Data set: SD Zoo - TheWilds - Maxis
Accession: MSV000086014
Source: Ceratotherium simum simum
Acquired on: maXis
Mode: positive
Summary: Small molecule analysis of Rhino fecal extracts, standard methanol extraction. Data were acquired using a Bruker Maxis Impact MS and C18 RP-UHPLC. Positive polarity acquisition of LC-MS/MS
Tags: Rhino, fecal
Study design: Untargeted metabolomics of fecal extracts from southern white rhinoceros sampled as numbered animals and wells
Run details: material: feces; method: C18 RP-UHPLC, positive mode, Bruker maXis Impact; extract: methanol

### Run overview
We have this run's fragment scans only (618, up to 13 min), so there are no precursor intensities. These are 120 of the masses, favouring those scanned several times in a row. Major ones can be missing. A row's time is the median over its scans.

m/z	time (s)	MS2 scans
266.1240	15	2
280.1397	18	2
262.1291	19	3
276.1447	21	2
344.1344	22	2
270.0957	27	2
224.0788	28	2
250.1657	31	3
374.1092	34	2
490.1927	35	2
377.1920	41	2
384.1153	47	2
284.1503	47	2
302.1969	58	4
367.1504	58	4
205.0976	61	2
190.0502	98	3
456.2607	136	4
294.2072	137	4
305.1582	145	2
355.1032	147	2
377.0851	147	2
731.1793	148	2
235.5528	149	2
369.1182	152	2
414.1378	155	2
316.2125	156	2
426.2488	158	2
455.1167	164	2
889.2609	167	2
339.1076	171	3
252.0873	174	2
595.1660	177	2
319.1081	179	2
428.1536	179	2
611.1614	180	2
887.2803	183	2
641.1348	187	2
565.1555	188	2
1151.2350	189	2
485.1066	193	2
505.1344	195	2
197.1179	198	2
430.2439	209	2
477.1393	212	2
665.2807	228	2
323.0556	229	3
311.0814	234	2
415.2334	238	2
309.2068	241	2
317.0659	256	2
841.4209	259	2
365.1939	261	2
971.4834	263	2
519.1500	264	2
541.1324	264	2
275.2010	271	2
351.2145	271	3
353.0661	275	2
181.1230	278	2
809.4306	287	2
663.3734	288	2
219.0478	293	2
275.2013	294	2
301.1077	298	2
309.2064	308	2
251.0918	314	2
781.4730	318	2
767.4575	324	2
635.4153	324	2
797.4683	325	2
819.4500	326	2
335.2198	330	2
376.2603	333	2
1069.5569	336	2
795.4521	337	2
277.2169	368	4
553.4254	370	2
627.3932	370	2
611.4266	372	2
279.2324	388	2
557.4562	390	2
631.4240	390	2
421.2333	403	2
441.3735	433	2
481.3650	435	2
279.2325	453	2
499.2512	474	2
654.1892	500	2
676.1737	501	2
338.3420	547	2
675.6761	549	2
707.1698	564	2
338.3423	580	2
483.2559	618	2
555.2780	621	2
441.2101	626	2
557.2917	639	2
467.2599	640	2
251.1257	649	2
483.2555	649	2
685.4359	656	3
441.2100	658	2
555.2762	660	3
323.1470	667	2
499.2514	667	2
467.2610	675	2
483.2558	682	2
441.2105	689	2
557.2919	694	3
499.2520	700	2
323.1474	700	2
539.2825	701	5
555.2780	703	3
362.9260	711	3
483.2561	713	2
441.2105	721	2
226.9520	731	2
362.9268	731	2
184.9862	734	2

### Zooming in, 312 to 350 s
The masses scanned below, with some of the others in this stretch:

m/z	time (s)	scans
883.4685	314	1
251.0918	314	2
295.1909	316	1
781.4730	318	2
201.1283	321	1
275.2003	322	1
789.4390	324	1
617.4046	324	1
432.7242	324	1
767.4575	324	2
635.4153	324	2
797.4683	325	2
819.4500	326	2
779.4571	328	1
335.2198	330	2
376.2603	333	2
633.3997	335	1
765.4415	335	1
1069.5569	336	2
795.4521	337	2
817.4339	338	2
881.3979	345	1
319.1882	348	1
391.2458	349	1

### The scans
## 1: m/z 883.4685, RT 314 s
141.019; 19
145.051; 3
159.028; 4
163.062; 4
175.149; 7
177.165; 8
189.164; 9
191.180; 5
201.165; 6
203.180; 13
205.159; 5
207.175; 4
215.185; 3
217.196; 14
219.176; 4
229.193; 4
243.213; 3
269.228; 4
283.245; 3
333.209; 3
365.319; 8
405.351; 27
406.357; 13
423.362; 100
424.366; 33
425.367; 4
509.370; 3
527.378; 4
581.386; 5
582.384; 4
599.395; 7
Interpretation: C45H71O17+; most likely C45H70O17 as [M+H]+. No structure assigned.

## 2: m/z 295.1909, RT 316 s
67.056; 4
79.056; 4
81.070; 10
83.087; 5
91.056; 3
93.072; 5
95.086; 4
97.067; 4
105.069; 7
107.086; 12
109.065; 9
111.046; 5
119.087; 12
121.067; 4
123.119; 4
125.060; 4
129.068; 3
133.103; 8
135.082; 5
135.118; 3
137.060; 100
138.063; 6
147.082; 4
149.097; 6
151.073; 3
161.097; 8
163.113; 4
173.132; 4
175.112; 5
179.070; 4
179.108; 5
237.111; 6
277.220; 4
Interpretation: C17H27O4+; most likely C17H26O4 as [M+H]+. No structure assigned.
Fragment ions:
179.108 C11H15O2+
161.097 C11H13O+
149.097 C10H13O+
147.082 C10H11O+
137.060 C8H9O2+
135.082 C9H11O+
133.103 C10H13+
125.060 C7H9O2+
109.065 C7H9O+
107.086 C8H11+
95.086 C7H11+
81.070 C6H9+

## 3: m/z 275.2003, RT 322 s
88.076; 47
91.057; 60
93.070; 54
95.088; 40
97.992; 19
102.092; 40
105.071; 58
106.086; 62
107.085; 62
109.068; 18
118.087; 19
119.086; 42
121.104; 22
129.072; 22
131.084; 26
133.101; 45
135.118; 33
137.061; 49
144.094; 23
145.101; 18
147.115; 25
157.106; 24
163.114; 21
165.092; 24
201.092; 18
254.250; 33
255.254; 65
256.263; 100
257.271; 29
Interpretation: Ion formula C18H27O2+; adduct and structure open.

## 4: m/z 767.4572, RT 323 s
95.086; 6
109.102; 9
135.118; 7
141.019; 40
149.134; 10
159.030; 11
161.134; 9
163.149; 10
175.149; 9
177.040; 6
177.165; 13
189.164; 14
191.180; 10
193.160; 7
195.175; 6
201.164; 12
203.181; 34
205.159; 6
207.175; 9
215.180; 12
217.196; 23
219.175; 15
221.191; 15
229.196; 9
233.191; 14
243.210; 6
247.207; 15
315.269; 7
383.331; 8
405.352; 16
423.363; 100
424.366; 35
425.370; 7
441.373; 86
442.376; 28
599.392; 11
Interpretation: [M+H]+ of C41H66O13; probably Soyasaponin IV, CC1(C)CC(O)C2(C)CCC3(C)C(=CCC4C5(C)CCC(OC6OC(C(=O)O)C(O)C(O)C6OC6OCC(O)C(O)C6O)C(C)(CO)C5CCC43C)C2C1 or a near isomer.
Fragment ions:
423.363 C30H47O+
383.331 C27H43O+
315.269 C22H35O+
247.207 C17H27O+
233.191 C16H25O+
229.196 C17H25+
221.191 C15H25O+
219.175 C15H23O+
217.196 C16H25+
215.180 C16H23+
207.175 C14H23O+
203.181 C15H23+
201.164 C15H21+
195.175 C13H23O+
193.160 C13H21O+
191.180 C14H23+
189.164 C14H21+
177.165 C13H21+
177.040 C6H9O6+
175.149 C13H19+
163.149 C12H19+
161.134 C12H17+
159.030 C6H7O5+
149.134 C11H17+
141.019 C6H5O4+
135.118 C10H15+
109.102 C8H13+
95.086 C7H11+
Structure candidates for C41H66O13 [M+H]+, most likely first:
Soyasaponin IV, CC1(C)CC(O)C2(C)CCC3(C)C(=CCC4C5(C)CCC(OC6OC(C(=O)O)C(O)C(O)C6OC6OCC(O)C(O)C6O)C(C)(CO)C5CCC43C)C2C1, p=0.31
CC1(C)CC(O)C2(C)CCC3(C)C(=CCC4C5(C)CCC(OC6OC(C(=O)O)C(O)C(O)C6OC6OC(CO)C(O)C6O)C(C)(CO)C5CCC43C)C2C1, p=0.05
something else, p=0.64

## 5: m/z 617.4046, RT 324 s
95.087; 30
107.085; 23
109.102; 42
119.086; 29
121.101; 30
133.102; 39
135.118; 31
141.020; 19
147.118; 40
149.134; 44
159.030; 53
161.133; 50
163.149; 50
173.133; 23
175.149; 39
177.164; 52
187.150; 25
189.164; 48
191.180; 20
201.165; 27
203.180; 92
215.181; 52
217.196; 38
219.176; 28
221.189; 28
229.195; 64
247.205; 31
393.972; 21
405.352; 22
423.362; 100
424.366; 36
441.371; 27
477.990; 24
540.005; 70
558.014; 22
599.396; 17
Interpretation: Ion formula C36H57O8+; adduct and structure open.
Fragment ions:
599.396 C36H55O7+ loss of H2O
219.176 C15H23O+
217.196 C16H25+
215.181 C16H23+
203.180 C15H23+
201.165 C15H21+
191.180 C14H23+
189.164 C14H21+
177.164 C13H21+
175.149 C13H19+
173.133 C13H17+
163.149 C12H19+
161.133 C12H17+
159.030 C6H7O5+
149.134 C11H17+
147.118 C11H15+
141.020 C6H5O4+
135.118 C10H15+
133.102 C10H13+
121.101 C9H13+
119.086 C9H11+
109.102 C8H13+
95.087 C7H11+
Structure candidates for C36H58O9 [M+H-H2O]+, most likely first:
soyasapogenol B 3-O-beta-glucuronide, CC1(C)CC(O)C2(C)CCC3(C)C(=CCC4C5(C)CCC(OC6OC(C(=O)O)C(O)C(O)C6O)C(C)(CO)C5CCC43C)C2C1, p=0.22
something else, p=0.78

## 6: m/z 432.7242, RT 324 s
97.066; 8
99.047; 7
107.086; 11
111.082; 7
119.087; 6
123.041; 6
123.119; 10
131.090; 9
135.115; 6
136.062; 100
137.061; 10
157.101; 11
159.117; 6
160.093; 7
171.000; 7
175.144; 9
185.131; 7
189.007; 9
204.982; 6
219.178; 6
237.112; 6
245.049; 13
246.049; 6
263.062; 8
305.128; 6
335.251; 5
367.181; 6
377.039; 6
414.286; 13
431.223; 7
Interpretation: Fragments with one fitting formula: 157.101 C12H13+, 119.087 C9H11+, 111.082 C7H11O+, 107.086 C8H11+, 97.066 C6H9O+.

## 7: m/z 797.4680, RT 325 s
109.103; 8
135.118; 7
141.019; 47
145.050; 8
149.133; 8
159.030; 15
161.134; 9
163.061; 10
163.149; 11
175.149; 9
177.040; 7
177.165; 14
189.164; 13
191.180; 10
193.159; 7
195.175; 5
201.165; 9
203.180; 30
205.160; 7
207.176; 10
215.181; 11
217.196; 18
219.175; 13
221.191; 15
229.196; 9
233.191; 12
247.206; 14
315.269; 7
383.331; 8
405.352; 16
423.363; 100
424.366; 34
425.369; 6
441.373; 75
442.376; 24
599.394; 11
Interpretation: [M+H]+ of C42H68O14; a weak lead is Soyasaponin III, CC1(C)CC(O)C2(C)CCC3(C)C(=CCC4C5(C)CCC(OC6OC(C(=O)O)C(O)C(O)C6OC6OC(CO)C(O)C(O)C6O)C(C)(CO)C5CCC43C)C2C1 or something close to it. Likely class: Prenol lipids.
Fragment ions:
423.363 C30H47O+
405.352 C30H45+
315.269 C22H35O+
247.206 C17H27O+
233.191 C16H25O+
229.196 C17H25+
221.191 C15H25O+
219.175 C15H23O+
217.196 C16H25+
215.181 C16H23+
207.176 C14H23O+
205.160 C14H21O+
203.180 C15H23+
201.165 C15H21+
195.175 C13H23O+
193.159 C13H21O+
191.180 C14H23+
189.164 C14H21+
177.165 C13H21+
177.040 C6H9O6+
175.149 C13H19+
163.149 C12H19+
163.061 C6H11O5+
161.134 C12H17+
159.030 C6H7O5+
149.133 C11H17+
145.050 C6H9O4+
141.019 C6H5O4+
135.118 C10H15+
109.103 C8H13+

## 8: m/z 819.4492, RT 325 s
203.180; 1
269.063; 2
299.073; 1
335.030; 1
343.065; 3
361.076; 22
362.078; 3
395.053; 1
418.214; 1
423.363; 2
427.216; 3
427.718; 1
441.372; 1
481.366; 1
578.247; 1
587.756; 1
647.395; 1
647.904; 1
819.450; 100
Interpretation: Elutes with scan 7, and the two masses fit one molecule, C42H68O14, as [M+H]+ there and [M+Na]+ here. [M+Na]+ of C42H68O14; a weak lead is Soyasaponin III, CC1(C)CC(O)C2(C)CCC3(C)C(=CCC4C5(C)CCC(OC6OC(C(=O)O)C(O)C(O)C6OC6OC(CO)C(O)C(O)C6O)C(C)(CO)C5CCC43C)C2C1 or something close to it. Likely class: Prenol lipids.
Fragment ions:
819.450 C42H68NaO14+ precursor
481.366 C30H50NaO3+
427.216 C25H31O6+
361.076 C12H18NaO11+
343.065 C12H16NaO10+
299.073 C20H11O3+
203.180 C15H23+

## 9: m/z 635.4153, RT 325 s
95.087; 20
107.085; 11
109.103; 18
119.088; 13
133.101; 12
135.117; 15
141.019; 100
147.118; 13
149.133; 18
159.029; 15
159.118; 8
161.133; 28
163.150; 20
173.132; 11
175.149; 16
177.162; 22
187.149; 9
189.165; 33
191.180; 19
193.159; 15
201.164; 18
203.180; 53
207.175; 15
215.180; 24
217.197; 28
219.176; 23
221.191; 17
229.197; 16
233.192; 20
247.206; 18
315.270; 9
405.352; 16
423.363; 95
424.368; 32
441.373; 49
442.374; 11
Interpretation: C36H59O9+; most likely C36H58O9 as [M+H]+. No structure assigned.
Fragment ions:
405.352 C30H45+
315.270 C22H35O+
233.192 C16H25O+
229.197 C17H25+
221.191 C15H25O+
219.176 C15H23O+
217.197 C16H25+
215.180 C16H23+
207.175 C14H23O+
203.180 C15H23+
201.164 C15H21+
191.180 C14H23+
189.165 C14H21+
187.149 C14H19+
175.149 C13H19+
163.150 C12H19+
161.133 C12H17+
159.118 C12H15+
159.029 C6H7O5+
149.133 C11H17+
147.118 C11H15+
141.019 C6H5O4+
135.117 C10H15+
133.101 C10H13+
109.103 C8H13+
95.087 C7H11+
Structure candidates for C36H58O9 [M+H]+, most likely first:
soyasapogenol B 3-O-beta-glucuronide, CC1(C)CC(O)C2(C)CCC3(C)C(=CCC4C5(C)CCC(OC6OC(C(=O)O)C(O)C(O)C6O)C(C)(CO)C5CCC43C)C2C1, p=0.17
something else, p=0.83

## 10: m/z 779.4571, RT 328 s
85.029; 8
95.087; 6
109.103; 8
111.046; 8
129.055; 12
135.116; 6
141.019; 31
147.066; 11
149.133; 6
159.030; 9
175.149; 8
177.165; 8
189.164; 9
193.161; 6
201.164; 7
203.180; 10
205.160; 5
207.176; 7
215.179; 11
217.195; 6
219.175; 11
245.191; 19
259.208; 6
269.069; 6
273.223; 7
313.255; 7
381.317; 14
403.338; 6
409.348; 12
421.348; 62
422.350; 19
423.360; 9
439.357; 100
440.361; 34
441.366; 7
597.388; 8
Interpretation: C42H67O13+; most likely C42H66O13 as [M+H]+. No structure assigned. Likely class: Prenol lipids.
Fragment ions:
597.388 C29H57O12+
421.348 C30H45O+
409.348 C29H45O+
403.338 C30H43+
381.317 C27H41O+
313.255 C22H33O+
273.223 C19H29O+
269.069 C12H13O7+
259.208 C18H27O+
245.191 C17H25O+
219.175 C15H23O+
207.176 C14H23O+
205.160 C14H21O+
203.180 C15H23+
201.164 C15H21+
193.161 C13H21O+
177.165 C13H21+
175.149 C13H19+
159.030 C6H7O5+
149.133 C11H17+
147.066 C6H11O4+
141.019 C6H5O4+
129.055 C6H9O3+
95.087 C7H11+
85.029 C4H5O2+

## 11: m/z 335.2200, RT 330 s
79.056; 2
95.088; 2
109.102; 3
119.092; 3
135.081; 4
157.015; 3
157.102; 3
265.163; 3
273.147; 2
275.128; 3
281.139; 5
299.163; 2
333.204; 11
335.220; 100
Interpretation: C18H32NaO4+; most likely C18H32O4 as [M+Na]+. No structure assigned.

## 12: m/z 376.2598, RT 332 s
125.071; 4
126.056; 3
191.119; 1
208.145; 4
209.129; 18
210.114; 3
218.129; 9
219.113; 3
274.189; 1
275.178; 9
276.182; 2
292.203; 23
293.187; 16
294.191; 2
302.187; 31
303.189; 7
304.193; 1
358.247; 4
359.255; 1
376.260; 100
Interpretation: Likely CC(C)(C)C(=O)Nc1cc(NC(=O)C(C)(C)C)cc(NC(=O)C(C)(C)C)c1 (C21H33N3O3, [M+H]+). Likely class: Benzene and substituted derivatives.
Fragment ions:
376.260 C21H34N3O3+ precursor
302.187 C17H24N3O2+ loss of C4H10O
293.187 C16H25N2O3+ loss of C5H9N
292.203 C16H26N3O2+ (piece *Nc1cc(NC(=O)C(C)(C)C)cc(NC(=O)C(C)(C)C)c1)
275.178 C16H23N2O2+ (piece *c1cc(NC(=O)C(C)(C)C)cc(NC(=O)C(C)(C)C)c1)
210.114 C11H16NO3+
209.129 C11H17N2O2+
208.145 C11H18N3O+
191.119 C11H15N2O+
126.056 C6H8NO2+
125.071 C6H9N2O+
Structure candidates for C21H33N3O3 [M+H]+, most likely first:
CC(C)(C)C(=O)Nc1cc(NC(=O)C(C)(C)C)cc(NC(=O)C(C)(C)C)c1, p=0.71
something else, p=0.29

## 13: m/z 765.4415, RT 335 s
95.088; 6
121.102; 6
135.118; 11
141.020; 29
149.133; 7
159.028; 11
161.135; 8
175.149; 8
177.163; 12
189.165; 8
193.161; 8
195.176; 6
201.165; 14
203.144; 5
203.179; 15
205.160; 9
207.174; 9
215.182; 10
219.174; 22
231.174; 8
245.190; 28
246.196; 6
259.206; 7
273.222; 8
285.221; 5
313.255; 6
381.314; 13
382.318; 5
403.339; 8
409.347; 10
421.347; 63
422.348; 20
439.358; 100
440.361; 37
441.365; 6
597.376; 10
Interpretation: [M+H]+ of C41H64O13; a weak lead is CC1(C)CC(=O)C2(C)CCC3(C)C(=CCC4C5(C)CCC(OC6OC(C(=O)O)C(O)C(O)C6OC6OCC(O)C(O)C6O)C(C)(CO)C5CCC43C)C2C1 or something close to it. Likely class: Prenol lipids.
Fragment ions:
439.358 C30H47O2+
421.347 C30H45O+
409.347 C29H45O+
403.339 C30H43+
313.255 C22H33O+
273.222 C19H29O+
259.206 C18H27O+
245.190 C17H25O+
205.160 C14H21O+
203.144 C14H19O+
201.165 C15H21+
195.176 C13H23O+
189.165 C14H21+
175.149 C13H19+
149.133 C11H17+
141.020 C6H5O4+
135.118 C10H15+
121.102 C9H13+

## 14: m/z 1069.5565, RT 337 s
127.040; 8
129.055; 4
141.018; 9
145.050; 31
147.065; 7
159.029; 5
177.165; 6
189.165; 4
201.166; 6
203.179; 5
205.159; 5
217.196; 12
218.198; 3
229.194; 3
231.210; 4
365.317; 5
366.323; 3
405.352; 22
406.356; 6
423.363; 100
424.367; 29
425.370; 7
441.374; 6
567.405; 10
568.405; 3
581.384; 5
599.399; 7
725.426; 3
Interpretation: [M+H]+ of C54H84O21; probably Soyasaponin bg, CC1=C(O)C(=O)CC(OC2CC(C)(C)CC3C4=CCC5C6(C)CCC(OC7OC(C(=O)O)C(O)C(O)C7OC7OC(CO)C(O)C(O)C7OC7OC(C)C(O)C(O)C7O)C(C)(CO)C6CCC5(C)C4(C)CCC23C)O1 or a near isomer.
Fragment ions:
599.399 C36H55O7+
441.374 C30H49O2+
423.363 C30H47O+
405.352 C30H45+
217.196 C16H25+
205.159 C14H21O+
201.166 C15H21+
189.165 C14H21+
177.165 C13H21+
159.029 C6H7O5+
147.065 C6H11O4+
145.050 C6H9O4+
141.018 C6H5O4+
127.040 C6H7O3+

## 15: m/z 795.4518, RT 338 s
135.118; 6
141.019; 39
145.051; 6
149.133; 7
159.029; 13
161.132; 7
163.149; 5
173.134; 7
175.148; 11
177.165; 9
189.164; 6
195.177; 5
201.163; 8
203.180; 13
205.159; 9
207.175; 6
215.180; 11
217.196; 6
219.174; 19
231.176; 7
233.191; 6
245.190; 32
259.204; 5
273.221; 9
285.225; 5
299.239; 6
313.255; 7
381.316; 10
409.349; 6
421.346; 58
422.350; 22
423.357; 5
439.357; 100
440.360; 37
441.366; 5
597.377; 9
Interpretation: Ion formula C42H67O14+; adduct and structure open. This scan alone may not settle the call.

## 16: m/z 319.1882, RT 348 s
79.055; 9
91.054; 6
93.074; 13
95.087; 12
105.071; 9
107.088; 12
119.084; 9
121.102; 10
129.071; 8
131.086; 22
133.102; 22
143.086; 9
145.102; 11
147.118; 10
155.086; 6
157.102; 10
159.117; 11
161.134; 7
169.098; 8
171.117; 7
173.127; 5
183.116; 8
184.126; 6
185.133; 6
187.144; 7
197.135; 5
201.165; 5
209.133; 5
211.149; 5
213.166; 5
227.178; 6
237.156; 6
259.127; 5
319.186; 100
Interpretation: Fragments with one fitting formula: 169.098 C8H13N2O2+, 161.134 C12H17+, 147.118 C11H15+, 133.102 C10H13+, 121.102 C9H13+, 105.071 C8H9+, 79.055 C6H7+.

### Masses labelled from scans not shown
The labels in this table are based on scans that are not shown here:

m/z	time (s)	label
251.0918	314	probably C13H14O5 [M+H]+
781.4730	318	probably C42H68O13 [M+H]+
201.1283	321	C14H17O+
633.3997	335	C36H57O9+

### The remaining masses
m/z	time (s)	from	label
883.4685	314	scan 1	probably C45H70O17 [M+H]+
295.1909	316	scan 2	probably C17H26O4 [M+H]+
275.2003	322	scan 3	probably C18H27O2+
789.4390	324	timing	probably [M+Na]+ of the molecule that gives 767.4575 (likely Soyasaponin IV or an isomer)
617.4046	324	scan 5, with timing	probably [M+H-H2O]+ of the molecule that gives 635.4153 (C36H58O9)
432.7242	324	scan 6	not assigned
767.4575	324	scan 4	likely Soyasaponin IV or an isomer, C41H66O13 [M+H]+
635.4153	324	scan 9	probably C36H58O9 [M+H]+
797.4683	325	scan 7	tentatively Soyasaponin III or an isomer, C42H68O14 [M+H]+
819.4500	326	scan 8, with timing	probably [M+Na]+ of the molecule that gives 797.4683 (tentatively Soyasaponin III or an isomer)
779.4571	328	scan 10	probably C42H66O13 [M+H]+
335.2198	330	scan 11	probably C18H32O4 [M+Na]+
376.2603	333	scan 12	likely CC(C)(C)C(=O)Nc1cc(NC(=O)C(C)(C)C)cc(NC(=O)C(C)(C)C)c1, C21H33N3O3 [M+H]+, usually a lab contaminant
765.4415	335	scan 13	tentatively CC1(C)CC(=O)C2(C)CCC3(C)C(=CCC4C5(C)CCC(OC6OC(C(=O)O)C(O)C(O)C6OC6OCC(O)C(O)C6O)C(C)(CO)C5CCC43C)C2C1 or an isomer, C41H64O13 [M+H]+
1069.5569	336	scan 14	likely Soyasaponin bg or an isomer, C54H84O21 [M+H]+
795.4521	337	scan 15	probably C42H67O14+
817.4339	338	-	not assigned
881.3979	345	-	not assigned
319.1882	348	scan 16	not assigned
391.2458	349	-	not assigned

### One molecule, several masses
- At 324 s, 2 masses probably come from one molecule, likely Soyasaponin IV or an isomer (C41H66O13): 767.4575 [M+H]+ and 789.4390 [M+Na]+.
- At 324 s, 2 masses probably come from one molecule, C36H58O9: 635.4153 [M+H]+ and 617.4046 [M+H-H2O]+.
- At 325 s, 2 masses probably come from one molecule, tentatively Soyasaponin III or an isomer (C42H68O14): 797.4683 [M+H]+ and 819.4500 [M+Na]+.